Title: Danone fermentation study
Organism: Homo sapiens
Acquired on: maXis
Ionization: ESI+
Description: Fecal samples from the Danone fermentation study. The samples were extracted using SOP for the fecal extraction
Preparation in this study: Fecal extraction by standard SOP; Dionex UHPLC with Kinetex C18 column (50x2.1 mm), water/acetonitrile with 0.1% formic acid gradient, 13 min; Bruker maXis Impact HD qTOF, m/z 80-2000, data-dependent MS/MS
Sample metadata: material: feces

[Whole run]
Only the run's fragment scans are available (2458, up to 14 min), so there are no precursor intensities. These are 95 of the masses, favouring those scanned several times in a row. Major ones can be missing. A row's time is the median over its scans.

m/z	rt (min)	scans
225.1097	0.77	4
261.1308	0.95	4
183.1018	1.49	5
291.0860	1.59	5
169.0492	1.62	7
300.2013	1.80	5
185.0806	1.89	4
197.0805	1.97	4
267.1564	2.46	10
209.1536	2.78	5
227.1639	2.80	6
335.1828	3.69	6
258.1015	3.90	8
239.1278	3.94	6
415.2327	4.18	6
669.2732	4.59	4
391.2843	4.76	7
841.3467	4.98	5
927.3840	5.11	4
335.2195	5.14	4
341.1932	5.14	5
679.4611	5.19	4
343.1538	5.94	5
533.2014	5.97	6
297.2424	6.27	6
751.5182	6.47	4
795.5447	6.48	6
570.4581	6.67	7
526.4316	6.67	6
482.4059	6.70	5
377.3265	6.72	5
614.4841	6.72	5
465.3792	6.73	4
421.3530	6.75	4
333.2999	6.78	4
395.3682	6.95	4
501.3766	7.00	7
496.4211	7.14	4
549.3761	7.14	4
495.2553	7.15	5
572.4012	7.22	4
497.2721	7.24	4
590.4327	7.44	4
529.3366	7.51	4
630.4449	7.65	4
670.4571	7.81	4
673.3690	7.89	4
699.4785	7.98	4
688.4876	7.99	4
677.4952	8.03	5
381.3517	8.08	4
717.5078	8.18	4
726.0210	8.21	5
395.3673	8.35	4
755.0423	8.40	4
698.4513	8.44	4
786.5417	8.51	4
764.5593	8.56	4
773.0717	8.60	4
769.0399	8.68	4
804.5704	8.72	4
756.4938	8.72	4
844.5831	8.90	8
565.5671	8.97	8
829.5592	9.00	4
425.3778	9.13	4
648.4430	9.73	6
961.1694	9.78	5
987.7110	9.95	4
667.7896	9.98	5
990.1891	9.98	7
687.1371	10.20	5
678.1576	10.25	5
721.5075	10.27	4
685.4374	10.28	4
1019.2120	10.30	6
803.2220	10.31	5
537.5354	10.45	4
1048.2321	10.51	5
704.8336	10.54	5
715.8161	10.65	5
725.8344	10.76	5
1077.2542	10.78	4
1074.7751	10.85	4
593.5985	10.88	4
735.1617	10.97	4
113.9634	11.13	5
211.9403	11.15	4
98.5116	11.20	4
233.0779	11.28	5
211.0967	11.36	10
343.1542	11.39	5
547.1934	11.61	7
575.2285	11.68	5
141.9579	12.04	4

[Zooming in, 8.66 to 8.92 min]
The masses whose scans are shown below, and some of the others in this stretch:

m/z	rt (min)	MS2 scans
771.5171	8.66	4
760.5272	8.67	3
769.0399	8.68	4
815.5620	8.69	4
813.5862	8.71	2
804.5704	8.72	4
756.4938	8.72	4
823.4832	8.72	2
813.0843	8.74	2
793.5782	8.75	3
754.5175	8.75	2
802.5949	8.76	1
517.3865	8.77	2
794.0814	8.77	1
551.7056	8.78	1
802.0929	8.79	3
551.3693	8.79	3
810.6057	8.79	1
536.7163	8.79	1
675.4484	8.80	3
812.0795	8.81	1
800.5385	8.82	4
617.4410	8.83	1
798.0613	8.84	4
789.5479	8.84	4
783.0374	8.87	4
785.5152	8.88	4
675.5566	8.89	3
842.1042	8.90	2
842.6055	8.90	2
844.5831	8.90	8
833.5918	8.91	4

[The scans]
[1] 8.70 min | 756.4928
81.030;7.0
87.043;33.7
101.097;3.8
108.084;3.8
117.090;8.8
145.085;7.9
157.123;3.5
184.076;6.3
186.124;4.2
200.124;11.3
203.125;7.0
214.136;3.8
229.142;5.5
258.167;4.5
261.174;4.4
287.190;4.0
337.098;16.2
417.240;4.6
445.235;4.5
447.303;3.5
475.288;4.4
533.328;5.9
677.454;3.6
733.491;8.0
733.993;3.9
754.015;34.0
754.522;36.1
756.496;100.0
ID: By mass alone: 101.097 C6H13O+, 87.043 C4H7O2+. No formula scored well. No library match.

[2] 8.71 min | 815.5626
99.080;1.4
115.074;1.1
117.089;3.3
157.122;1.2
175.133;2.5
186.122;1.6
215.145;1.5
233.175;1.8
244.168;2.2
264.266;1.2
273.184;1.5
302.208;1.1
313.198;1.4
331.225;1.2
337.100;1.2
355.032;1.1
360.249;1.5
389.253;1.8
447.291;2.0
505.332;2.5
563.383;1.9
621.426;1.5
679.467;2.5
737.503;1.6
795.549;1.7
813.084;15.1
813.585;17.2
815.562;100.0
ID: Best ion formula, uncertain: C42H82NNaO10P+. What was isolated is the M+1 isotope of that ion.

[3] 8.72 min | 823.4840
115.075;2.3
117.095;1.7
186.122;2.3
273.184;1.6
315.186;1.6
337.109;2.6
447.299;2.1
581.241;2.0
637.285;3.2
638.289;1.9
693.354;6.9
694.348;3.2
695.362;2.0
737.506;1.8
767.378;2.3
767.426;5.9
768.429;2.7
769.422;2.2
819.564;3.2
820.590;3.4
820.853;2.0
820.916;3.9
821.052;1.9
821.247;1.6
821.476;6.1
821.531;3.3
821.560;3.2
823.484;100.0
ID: Best ion formula, uncertain: C42H72NaO14+. A better scan would help confirm this.

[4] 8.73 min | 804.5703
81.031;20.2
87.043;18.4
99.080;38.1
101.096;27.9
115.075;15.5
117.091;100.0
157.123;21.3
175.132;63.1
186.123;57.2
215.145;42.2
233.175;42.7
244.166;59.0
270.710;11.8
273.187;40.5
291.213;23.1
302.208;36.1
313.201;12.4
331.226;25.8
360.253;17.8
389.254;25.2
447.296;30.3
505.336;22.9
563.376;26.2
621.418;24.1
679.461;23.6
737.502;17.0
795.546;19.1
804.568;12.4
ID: By mass alone: 157.123 C9H17O2+, 87.043 C4H7O2+. No formula scored well. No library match.

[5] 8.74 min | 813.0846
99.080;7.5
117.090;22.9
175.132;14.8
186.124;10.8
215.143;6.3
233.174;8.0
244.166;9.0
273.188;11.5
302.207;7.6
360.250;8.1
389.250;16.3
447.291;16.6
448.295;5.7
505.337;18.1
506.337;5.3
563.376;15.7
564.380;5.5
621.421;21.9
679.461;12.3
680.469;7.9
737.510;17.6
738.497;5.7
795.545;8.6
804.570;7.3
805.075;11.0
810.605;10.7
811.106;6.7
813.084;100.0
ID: No formula scored well. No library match.

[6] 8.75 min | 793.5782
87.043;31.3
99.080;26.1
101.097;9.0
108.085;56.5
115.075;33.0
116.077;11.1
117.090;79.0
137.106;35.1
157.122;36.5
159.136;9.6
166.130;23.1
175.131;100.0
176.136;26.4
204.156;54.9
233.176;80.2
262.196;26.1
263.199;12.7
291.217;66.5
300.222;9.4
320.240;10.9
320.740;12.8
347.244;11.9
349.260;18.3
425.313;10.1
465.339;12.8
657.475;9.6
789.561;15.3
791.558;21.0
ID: By mass alone: 157.122 C9H17O2+, 137.106 C8H13N2+. No formula scored well. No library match.

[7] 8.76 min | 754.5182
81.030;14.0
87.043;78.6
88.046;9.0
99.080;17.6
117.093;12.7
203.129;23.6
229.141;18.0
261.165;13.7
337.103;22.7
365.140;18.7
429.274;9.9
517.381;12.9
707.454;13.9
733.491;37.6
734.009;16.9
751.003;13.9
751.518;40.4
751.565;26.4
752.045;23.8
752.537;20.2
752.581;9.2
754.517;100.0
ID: By mass alone: 99.080 C6H11O+, 87.043 C4H7O2+. No formula scored well. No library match.

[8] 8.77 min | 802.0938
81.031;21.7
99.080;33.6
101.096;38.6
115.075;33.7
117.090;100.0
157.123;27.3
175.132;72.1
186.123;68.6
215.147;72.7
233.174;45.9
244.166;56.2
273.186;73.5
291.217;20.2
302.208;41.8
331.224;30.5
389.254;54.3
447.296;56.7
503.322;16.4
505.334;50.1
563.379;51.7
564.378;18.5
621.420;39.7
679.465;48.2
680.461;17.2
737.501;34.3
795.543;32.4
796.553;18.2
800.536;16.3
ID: By mass alone: 157.123 C9H17O2+. No formula scored well. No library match.

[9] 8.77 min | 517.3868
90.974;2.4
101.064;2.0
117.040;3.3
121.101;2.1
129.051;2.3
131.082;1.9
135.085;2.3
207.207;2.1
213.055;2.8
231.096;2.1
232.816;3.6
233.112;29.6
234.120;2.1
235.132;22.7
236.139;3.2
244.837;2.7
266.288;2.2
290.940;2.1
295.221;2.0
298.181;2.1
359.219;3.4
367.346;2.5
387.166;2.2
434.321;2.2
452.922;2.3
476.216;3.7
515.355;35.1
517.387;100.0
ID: The ion is C30H54NaO5+. A better scan would help confirm this.

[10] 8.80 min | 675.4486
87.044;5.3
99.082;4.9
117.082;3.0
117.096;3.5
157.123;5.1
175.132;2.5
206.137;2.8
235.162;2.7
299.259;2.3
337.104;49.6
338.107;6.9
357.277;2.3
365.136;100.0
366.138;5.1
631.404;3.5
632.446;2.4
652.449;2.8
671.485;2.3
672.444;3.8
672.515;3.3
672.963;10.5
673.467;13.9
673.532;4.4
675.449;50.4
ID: By mass alone: 157.123 C9H17O2+, 87.044 C4H7O2+. No formula scored well. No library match.

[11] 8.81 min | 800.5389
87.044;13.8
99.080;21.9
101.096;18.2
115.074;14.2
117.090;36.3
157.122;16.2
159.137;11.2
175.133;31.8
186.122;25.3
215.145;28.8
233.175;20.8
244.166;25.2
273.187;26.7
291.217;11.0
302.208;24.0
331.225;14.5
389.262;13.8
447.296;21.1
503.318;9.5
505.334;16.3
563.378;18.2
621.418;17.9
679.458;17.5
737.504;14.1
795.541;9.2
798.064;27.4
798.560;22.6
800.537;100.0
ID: Best ion formula, uncertain: C43H79NO10P+. A better scan would help confirm this.

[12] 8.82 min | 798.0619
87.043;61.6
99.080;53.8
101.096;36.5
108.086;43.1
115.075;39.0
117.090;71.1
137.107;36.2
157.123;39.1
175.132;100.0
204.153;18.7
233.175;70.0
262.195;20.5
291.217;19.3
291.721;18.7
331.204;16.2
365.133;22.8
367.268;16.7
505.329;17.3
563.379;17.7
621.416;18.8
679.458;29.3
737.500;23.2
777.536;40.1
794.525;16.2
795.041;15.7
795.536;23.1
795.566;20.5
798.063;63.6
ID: By mass alone: 137.107 C8H13N2+, 101.096 C6H13O+. No formula scored well. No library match.

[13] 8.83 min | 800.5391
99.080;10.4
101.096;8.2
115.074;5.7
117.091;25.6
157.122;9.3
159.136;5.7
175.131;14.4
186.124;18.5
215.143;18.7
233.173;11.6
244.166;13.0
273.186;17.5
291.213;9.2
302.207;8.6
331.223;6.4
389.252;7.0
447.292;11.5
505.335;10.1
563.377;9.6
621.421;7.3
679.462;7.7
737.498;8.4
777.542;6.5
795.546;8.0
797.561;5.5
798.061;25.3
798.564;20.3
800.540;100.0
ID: Best ion formula, uncertain: C43H79NO10P+. A better scan would help confirm this.

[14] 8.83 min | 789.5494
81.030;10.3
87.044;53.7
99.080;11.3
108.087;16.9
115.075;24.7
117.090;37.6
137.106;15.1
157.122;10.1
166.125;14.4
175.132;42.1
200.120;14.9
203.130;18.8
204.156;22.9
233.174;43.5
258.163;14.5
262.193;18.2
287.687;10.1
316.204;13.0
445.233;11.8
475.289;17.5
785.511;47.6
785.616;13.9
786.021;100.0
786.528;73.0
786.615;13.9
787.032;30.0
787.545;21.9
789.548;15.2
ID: By mass alone: 115.075 C6H11O2+, 87.044 C4H7O2+. No formula scored well. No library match.

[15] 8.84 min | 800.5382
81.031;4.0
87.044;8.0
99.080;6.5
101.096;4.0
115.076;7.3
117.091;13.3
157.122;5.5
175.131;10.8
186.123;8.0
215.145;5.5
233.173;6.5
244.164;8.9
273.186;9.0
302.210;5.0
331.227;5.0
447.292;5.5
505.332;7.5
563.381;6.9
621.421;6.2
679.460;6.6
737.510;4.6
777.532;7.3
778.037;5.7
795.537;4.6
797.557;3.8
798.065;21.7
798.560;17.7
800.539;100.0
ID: Best ion formula, uncertain: C43H79NO10P+. A better scan would help confirm this.

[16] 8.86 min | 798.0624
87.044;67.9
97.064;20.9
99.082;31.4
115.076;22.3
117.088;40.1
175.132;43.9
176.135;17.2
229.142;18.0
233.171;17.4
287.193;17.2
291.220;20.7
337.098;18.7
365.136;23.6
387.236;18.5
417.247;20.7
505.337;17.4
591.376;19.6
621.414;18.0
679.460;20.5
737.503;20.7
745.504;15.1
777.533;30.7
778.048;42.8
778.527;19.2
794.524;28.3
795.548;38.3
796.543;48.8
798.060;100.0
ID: By mass alone: 115.076 C6H11O2+, 87.044 C4H7O2+. No formula scored well. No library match.

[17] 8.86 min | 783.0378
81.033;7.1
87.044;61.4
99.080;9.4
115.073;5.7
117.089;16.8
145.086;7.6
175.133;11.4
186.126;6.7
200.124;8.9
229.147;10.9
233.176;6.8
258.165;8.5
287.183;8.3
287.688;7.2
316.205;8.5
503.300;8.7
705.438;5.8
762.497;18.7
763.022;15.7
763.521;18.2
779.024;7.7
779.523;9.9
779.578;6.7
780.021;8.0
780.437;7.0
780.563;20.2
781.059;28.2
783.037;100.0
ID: By mass alone: 145.086 C7H13O3+, 99.080 C6H11O+, 87.044 C4H7O2+. No formula scored well. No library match.

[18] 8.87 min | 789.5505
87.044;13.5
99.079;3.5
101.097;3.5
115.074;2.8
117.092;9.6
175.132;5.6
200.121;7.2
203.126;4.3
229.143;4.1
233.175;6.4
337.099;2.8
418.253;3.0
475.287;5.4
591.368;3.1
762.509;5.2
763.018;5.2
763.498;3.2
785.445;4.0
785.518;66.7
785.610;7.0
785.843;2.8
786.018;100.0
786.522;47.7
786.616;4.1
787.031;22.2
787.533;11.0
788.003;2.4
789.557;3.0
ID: By mass alone: 117.092 C6H13O2+, 87.044 C4H7O2+. No formula scored well. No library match.

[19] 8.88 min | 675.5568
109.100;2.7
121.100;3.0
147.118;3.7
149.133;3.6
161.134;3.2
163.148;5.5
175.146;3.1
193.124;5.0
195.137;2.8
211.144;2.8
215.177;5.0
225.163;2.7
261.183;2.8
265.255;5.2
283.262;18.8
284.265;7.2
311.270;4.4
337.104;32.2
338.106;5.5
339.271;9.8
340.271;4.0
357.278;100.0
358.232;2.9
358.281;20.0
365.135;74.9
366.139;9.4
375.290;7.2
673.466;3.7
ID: Best ion formula, uncertain: C42H75O6+.

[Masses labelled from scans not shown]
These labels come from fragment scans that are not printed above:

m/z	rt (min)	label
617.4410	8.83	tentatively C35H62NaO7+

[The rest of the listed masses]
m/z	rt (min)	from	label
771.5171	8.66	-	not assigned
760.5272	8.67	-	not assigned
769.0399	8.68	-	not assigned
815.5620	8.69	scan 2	perhaps an isotope peak of C42H82NNaO10P+
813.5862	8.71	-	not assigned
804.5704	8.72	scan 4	not assigned
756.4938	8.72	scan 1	not assigned
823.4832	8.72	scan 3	tentatively C42H72NaO14+
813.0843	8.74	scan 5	not assigned
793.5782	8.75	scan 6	not assigned
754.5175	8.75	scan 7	not assigned
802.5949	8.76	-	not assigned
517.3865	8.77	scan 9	probably C30H54NaO5+
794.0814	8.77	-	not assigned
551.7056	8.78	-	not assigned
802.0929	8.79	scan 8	not assigned
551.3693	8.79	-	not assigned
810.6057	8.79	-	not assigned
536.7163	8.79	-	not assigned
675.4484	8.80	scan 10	not assigned
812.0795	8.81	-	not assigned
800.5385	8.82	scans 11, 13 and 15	tentatively C43H79NO10P+
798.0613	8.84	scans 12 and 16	not assigned
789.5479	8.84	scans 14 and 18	not assigned
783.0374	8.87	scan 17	not assigned
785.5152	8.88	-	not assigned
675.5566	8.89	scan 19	tentatively C42H75O6+
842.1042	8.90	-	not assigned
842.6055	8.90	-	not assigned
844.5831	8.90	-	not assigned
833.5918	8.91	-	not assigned